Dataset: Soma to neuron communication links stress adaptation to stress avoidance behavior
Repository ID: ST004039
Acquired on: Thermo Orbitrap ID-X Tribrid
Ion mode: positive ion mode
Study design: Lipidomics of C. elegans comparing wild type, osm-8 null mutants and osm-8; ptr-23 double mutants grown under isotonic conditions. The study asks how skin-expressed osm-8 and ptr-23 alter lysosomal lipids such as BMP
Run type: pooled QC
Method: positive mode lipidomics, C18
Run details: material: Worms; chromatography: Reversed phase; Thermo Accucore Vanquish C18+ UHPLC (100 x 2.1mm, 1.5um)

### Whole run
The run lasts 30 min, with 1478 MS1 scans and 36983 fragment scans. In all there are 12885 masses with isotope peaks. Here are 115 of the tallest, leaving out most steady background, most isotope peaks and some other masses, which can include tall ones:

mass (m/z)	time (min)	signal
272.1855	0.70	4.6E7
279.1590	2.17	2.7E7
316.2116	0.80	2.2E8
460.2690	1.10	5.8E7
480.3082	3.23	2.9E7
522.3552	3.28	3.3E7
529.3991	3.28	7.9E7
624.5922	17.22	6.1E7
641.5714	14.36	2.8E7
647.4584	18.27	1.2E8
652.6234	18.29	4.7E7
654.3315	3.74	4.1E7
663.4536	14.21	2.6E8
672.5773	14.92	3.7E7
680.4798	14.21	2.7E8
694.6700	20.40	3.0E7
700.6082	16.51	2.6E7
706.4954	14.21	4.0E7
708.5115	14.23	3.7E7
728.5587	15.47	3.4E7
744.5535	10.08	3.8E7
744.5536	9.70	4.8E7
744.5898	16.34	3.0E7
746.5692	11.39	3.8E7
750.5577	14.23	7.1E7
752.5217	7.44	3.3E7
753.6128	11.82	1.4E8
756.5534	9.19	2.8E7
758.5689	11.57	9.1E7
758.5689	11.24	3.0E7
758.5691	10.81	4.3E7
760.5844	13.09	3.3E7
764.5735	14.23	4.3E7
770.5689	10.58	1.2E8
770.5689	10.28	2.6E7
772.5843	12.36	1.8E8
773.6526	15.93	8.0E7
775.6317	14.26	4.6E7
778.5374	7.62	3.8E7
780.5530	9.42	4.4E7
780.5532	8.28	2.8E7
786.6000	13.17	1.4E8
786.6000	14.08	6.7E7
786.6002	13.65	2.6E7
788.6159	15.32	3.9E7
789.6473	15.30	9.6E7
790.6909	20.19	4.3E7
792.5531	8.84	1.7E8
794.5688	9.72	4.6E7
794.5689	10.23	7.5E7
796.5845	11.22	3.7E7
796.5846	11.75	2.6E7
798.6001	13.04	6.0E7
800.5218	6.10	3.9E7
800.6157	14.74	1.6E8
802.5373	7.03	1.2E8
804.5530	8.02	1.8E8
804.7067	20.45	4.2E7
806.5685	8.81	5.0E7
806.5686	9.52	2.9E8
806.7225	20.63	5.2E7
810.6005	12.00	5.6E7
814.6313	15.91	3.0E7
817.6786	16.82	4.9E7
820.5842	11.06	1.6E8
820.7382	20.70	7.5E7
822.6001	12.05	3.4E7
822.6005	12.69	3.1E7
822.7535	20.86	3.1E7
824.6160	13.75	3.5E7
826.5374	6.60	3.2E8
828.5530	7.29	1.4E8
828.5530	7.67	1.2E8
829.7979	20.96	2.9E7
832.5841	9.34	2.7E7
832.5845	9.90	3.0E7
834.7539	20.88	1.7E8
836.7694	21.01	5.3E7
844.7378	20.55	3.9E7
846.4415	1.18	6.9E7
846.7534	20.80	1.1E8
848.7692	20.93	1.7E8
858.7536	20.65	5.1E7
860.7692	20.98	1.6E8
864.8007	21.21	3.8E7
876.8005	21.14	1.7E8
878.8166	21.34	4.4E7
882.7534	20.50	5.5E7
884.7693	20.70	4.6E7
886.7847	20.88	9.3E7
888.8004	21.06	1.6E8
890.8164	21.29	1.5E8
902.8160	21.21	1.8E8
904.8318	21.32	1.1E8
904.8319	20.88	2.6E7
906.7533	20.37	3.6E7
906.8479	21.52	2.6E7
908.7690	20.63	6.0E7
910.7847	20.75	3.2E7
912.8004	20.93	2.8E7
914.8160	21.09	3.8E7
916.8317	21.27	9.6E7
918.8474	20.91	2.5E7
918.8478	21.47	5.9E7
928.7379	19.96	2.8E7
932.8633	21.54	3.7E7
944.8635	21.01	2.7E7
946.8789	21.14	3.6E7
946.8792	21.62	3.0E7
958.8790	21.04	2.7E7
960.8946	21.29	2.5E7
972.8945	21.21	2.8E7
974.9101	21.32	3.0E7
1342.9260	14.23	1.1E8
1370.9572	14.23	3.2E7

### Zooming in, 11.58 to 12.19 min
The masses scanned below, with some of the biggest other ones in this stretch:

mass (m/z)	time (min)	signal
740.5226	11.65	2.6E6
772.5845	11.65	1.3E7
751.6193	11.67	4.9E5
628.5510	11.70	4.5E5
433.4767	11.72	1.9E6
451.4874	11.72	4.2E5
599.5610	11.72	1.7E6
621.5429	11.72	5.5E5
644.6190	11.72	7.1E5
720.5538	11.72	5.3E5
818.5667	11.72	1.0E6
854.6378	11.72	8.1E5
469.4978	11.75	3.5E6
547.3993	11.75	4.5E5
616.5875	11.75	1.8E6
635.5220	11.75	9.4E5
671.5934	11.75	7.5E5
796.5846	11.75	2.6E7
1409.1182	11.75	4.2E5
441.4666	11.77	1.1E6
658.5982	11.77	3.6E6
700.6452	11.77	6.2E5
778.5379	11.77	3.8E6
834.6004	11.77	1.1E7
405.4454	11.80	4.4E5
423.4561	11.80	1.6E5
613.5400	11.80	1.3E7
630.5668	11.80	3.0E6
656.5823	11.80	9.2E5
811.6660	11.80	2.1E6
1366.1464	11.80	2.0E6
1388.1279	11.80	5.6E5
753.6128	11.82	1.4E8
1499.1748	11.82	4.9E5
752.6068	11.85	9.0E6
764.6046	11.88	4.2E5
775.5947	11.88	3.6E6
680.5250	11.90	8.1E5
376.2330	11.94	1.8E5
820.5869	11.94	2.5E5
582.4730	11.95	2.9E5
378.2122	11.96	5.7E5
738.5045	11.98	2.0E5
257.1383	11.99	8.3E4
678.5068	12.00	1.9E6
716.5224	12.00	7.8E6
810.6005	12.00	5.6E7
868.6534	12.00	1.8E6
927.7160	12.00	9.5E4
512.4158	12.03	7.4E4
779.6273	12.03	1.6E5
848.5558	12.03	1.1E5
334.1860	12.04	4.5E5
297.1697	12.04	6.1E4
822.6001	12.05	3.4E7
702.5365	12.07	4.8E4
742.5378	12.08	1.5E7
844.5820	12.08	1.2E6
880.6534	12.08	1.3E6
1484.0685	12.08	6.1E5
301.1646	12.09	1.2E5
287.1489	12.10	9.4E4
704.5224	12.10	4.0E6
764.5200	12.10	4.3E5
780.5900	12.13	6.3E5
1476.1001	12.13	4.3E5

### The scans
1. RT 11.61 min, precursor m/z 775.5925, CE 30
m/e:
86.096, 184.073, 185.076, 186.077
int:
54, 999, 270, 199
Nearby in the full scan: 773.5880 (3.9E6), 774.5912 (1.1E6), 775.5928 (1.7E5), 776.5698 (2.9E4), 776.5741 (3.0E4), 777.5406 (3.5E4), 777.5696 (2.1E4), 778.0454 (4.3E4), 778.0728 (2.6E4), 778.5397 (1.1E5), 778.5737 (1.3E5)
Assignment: Ion formula probably C42H84N2O8P+. This ion alone may not settle the call.

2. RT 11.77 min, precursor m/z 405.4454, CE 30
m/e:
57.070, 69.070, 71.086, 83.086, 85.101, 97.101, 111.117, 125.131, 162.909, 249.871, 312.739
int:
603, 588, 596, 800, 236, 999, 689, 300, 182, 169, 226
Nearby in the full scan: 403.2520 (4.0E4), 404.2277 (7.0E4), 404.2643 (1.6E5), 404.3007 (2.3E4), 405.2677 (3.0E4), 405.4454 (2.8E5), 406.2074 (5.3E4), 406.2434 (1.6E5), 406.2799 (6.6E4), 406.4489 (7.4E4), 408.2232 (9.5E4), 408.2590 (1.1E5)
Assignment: Formula only (level 4): ion C29H57+; adduct uncertain.

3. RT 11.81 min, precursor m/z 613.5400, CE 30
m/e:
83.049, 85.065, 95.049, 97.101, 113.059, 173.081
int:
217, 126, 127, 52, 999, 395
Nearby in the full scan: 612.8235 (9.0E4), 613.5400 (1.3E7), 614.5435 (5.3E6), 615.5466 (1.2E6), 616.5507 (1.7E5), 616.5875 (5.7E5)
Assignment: Ion C37H73O6+, likely [M+H]+ of C37H72O6; structure open.
Structure candidates for C37H72O6 [M+H]+, most likely first:
- CC(=O)OC1CC(O)C(OC(C)CCCCCCCCCCCCCCCCCCCCCCCCCC(C)O)OC1C (in silico) 0.10
- other 0.90

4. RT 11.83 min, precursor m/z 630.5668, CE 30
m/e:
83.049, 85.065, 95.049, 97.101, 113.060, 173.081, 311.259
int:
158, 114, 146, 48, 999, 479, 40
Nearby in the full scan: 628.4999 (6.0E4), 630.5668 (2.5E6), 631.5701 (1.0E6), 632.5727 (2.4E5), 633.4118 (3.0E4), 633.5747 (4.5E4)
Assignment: Appears at about the same time as scan 3, and together they fit one molecule, C37H72O6, as [M+H]+ there and [M+NH4]+ here. So this ion is probably C37H76NO6+.
Structure candidates for C37H72O6 [M+NH4]+, most likely first:
- CC(=O)OC1CC(O)C(OC(C)CCCCCCCCCCCCCCCCCCCCCCCCCC(C)O)OC1C (in silico) 0.12
- other 0.88

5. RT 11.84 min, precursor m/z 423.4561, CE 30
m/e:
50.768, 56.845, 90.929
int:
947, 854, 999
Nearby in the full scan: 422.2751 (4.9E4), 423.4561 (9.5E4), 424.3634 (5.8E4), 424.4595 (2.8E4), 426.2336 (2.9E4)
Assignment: Ion formula probably C29H59O+. This ion alone may not settle the call. Much of the strong signal is not assigned to this ion.

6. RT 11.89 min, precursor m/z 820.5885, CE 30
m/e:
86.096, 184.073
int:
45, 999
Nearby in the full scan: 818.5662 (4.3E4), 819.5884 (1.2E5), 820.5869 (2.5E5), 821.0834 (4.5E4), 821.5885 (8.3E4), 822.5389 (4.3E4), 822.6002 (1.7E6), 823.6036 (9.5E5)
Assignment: Ion C47H83NO8P+, likely [M+H]+ of C47H82NO8P; structure open. Likely class: Glycerophospholipids.

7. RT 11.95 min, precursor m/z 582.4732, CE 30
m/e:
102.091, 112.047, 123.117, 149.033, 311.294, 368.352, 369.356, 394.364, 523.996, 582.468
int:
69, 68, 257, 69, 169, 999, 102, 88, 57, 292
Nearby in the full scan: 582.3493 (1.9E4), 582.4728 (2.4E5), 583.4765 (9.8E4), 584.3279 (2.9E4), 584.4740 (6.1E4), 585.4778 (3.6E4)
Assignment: The ion is C34H64NO6+.

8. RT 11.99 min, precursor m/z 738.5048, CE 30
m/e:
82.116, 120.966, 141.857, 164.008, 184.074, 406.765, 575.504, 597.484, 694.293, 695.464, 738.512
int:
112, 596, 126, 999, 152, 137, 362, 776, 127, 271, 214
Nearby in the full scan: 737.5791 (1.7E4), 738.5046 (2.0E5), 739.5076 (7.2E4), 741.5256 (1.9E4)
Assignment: The ion is C39H74NNaO8P+. Likely class: Glycerophospholipids.

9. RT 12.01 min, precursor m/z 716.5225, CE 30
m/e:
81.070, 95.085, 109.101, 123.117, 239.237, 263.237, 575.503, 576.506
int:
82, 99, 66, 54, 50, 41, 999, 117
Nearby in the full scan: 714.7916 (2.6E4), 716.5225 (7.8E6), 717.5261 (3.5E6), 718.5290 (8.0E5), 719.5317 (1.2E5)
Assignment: Fragments are those of a phosphatidylethanolamine. Mass fits PE 34:2, C39H74NO8P, as [M+H]+.

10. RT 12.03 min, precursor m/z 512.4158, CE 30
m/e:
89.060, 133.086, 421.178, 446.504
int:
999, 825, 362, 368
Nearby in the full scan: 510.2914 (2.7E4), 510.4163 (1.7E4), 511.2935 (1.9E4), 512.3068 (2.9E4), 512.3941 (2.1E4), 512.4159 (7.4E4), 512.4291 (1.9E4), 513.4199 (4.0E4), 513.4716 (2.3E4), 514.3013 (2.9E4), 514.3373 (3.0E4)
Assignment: Ion C26H58NO8+, likely [M+NH4]+ of C26H54O8; structure open.
Structure candidates for C26H54O8 [M+NH4]+, most likely first:
- Dodecylheptaglycol, CCCCCCCCCCCCOCCOCCOCCOCCOCCOCCOCCO 0.26
- CCCCCCOCCOCCOCCOCCOCCOCCOCCOCCCCCC 0.12
- CCCCCCCOCCOCCOCCOCCOCCOCCOCCOCCCCC 0.09
- other 0.53

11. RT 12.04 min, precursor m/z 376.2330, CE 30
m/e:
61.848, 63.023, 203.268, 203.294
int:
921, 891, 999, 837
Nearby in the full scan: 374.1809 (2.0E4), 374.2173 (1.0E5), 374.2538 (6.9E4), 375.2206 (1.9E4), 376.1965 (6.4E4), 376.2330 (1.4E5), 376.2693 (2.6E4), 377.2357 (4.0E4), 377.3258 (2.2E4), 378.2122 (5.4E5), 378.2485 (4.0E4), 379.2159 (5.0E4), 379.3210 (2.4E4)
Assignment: Ion formula probably C18H34NO7+. A better scan would help confirm this. Much of the strong signal is not assigned to this ion.

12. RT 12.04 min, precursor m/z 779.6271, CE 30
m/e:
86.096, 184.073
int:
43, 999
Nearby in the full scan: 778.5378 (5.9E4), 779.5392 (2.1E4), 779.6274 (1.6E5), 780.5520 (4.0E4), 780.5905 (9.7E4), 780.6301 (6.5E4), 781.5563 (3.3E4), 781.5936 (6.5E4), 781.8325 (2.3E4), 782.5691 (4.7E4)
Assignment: Ion C42H88N2O8P+, likely [M+NH4]+ of C42H84NO8P; structure open.

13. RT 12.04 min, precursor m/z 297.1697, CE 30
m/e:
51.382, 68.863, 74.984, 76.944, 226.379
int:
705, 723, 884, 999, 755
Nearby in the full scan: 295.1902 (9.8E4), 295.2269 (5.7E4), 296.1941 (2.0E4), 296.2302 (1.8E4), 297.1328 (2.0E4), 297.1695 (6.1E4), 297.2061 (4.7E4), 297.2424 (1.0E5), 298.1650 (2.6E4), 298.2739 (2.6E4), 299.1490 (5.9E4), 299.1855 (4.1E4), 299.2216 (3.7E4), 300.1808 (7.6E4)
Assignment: The ion is C16H25O5+. This ion alone may not settle the call. Much of the strong signal is not assigned to this ion. The spectrum may be mixed.

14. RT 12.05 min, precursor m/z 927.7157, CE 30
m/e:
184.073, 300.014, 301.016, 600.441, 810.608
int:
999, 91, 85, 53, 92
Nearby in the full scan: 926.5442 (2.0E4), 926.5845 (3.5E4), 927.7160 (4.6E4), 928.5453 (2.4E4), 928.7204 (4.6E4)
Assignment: Likely the lipid PC 44:4;O (C52H96NO9P, [M+NH4]+). A better scan would help confirm this.

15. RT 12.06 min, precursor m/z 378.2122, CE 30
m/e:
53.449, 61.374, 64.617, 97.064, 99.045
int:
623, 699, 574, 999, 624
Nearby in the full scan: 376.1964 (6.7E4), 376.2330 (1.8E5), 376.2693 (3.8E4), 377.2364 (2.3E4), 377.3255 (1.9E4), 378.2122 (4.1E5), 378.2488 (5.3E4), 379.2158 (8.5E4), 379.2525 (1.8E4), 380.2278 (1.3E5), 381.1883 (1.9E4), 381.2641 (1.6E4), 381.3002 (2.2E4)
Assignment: Ion formula probably C17H32NO8+. A better scan would help confirm this. Much of the strong signal is not assigned to this ion.

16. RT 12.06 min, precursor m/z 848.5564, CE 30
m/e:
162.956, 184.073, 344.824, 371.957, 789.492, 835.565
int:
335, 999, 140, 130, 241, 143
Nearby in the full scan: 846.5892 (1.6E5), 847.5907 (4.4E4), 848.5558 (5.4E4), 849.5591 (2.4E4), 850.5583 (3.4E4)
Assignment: Likely the lipid PC 38:4 (C46H84NO8P, [M+K]+). This ion alone may not settle the call.

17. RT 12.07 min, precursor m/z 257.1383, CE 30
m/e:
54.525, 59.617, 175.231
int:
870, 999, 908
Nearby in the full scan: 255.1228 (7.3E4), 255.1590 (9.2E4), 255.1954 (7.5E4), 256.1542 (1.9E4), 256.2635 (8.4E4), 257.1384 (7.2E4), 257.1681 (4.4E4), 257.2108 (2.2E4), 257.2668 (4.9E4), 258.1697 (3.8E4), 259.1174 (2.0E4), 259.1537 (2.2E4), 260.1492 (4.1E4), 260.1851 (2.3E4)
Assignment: Ion formula probably C13H21O5+. This ion alone may not settle the call. The spectrum may be mixed.

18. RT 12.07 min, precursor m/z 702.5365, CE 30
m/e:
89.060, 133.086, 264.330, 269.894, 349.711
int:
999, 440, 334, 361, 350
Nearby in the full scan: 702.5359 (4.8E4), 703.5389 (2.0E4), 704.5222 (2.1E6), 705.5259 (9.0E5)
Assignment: Ion formula probably C35H76NO12+. A better scan would help confirm this.

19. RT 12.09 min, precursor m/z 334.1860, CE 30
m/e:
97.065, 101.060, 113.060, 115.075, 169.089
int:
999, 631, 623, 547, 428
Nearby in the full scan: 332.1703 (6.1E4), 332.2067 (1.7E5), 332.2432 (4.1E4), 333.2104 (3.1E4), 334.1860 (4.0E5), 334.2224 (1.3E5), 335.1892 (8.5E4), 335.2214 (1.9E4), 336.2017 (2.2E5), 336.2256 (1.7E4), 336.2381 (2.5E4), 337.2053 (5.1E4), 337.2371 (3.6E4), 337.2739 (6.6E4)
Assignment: Ion formula probably C15H28NO7+.

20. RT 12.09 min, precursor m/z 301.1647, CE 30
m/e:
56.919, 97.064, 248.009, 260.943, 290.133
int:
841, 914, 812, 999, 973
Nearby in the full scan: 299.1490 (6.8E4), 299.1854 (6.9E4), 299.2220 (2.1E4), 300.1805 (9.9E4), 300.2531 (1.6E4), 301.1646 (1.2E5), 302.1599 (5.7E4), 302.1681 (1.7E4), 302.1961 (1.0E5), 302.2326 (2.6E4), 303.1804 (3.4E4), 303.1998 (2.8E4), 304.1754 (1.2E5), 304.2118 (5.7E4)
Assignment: Ion formula probably C15H25O6+. This ion alone may not settle the call. Much of the strong signal is not assigned to this ion.

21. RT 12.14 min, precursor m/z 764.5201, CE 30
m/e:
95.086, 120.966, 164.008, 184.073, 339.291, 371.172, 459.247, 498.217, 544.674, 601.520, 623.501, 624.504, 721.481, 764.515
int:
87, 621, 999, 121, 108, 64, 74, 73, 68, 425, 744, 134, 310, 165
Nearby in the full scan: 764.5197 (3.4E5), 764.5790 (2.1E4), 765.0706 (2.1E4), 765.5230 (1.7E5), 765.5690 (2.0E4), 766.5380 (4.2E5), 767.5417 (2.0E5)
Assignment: The ion is C41H76NNaO8P+. Likely class: Glycerophospholipids.

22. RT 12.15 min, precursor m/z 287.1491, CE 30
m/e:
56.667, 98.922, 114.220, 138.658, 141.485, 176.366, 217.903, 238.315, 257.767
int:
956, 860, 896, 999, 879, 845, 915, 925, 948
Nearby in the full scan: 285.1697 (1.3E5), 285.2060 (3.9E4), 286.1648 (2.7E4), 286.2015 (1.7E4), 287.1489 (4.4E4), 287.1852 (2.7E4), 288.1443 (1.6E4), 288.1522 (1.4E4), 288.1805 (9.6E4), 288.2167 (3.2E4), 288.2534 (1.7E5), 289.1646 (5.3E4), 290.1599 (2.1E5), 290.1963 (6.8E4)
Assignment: Ion formula probably C14H23O6+. This ion alone may not settle the call. Much of the strong signal is not assigned to this ion.

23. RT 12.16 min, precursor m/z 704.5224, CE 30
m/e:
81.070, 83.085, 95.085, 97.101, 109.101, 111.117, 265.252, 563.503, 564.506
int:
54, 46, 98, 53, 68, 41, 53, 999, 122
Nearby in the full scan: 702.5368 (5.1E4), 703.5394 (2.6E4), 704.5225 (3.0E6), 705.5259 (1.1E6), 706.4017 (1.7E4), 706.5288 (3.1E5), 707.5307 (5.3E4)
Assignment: PE 33:1, C38H74NO8P, [M+H]+; phosphatidylethanolamine by its class-specific fragments. Sum composition; the individual chains are not resolved.

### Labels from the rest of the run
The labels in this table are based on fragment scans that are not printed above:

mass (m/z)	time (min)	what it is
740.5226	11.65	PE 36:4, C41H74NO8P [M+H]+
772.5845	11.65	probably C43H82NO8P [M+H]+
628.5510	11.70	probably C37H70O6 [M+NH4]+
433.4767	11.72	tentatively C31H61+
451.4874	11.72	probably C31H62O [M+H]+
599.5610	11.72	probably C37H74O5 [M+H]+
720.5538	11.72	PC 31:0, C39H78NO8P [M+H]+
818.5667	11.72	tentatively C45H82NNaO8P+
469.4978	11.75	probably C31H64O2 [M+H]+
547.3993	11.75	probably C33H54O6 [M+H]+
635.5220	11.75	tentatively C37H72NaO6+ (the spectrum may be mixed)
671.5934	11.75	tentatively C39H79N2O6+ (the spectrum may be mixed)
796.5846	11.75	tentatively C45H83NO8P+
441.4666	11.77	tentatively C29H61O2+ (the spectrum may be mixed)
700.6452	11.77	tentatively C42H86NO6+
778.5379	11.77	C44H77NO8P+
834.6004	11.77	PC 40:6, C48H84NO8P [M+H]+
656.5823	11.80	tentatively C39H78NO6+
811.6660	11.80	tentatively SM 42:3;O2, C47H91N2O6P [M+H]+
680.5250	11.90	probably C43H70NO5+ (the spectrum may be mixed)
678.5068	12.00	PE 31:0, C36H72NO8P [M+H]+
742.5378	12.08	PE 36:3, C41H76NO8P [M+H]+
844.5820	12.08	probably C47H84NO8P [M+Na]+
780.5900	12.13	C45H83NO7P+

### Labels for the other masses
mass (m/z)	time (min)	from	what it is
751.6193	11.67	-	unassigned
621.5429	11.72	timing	probably [M+Na]+ of the molecule that gives 599.5610 (C37H74O5)
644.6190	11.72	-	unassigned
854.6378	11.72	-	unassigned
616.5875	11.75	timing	probably [M+NH4]+ of the molecule that gives 599.5610 (C37H74O5)
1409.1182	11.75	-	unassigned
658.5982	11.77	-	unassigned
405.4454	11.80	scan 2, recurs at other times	C29H57+ (perhaps background, or a peak's tail)
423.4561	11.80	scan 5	tentatively C29H59O+ (the spectrum may be mixed)
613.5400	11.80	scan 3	probably C37H72O6 [M+H]+
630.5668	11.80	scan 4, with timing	probably [M+NH4]+ of the molecule that gives 613.5400 (C37H72O6)
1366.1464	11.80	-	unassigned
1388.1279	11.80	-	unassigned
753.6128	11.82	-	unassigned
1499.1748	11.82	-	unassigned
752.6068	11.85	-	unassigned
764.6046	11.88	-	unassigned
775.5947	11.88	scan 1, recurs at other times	tentatively C42H84N2O8P+ (perhaps background, or a peak's tail)
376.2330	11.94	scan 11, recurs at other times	tentatively C18H34NO7+ (the spectrum may be mixed) (perhaps background, or a peak's tail)
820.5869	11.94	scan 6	probably C47H82NO8P [M+H]+
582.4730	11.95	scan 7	C34H64NO6+
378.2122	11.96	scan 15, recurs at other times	tentatively C17H32NO8+ (the spectrum may be mixed) (perhaps background, or a peak's tail)
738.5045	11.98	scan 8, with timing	probably [M+Na]+ of the molecule that gives 716.5224 (PE 34:2)
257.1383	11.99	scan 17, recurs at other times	tentatively C13H21O5+ (the spectrum may be mixed) (perhaps background, or a peak's tail)
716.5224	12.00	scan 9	PE 34:2, C39H74NO8P [M+H]+
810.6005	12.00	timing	probably [M+H]+ of the molecule that gives 848.5558 (likely PC 38:4)
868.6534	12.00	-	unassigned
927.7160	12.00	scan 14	likely PC 44:4;O, C52H96NO9P [M+NH4]+
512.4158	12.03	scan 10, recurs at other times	probably C26H54O8 [M+NH4]+ (perhaps background, or a peak's tail)
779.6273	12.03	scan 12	probably C42H84NO8P [M+NH4]+
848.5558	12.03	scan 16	likely PC 38:4, C46H84NO8P [M+K]+
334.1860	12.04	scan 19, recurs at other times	tentatively C15H28NO7+ (perhaps background, or a peak's tail)
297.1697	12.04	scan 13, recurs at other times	probably C16H25O5+ (the spectrum may be mixed) (perhaps background, or a peak's tail)
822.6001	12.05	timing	probably [M+H]+ of the molecule that gives 844.5820 (C47H84NO8P)
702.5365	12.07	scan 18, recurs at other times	tentatively C35H76NO12+ (perhaps background, or a peak's tail)
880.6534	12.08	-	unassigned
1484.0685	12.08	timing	probably [2M+H]+ of the molecule that gives 742.5378 (PE 36:3)
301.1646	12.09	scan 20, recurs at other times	tentatively C15H25O6+ (the spectrum may be mixed) (perhaps background, or a peak's tail)
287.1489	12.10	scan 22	tentatively C14H23O6+ (the spectrum may be mixed)
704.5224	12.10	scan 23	PE 33:1, C38H74NO8P [M+H]+
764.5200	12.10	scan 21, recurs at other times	C41H76NNaO8P+ (perhaps background, or a peak's tail)
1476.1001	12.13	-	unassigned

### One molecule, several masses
- At 11.72 min, 3 masses probably come from one molecule, C37H74O5: 599.5610 [M+H]+, 621.5429 [M+Na]+ and 616.5875 [M+NH4]+.
- At 11.80 min, 2 masses probably come from one molecule, C37H72O6: 613.5400 [M+H]+ and 630.5668 [M+NH4]+.
- At 12.00 min, 2 masses probably come from one molecule, PE 34:2 (C39H74NO8P): 716.5224 [M+H]+ and 738.5045 [M+Na]+.
- At 12.03 min, 2 masses probably come from one molecule, likely PC 38:4 (C46H84NO8P): 848.5558 [M+K]+ and 810.6005 [M+H]+.
- At 12.08 min, 2 masses probably come from one molecule, PE 36:3 (C41H76NO8P): 742.5378 [M+H]+ and 1484.0685 [2M+H]+.
- At 12.08 min, 2 masses probably come from one molecule, C47H84NO8P: 844.5820 [M+Na]+ and 822.6001 [M+H]+.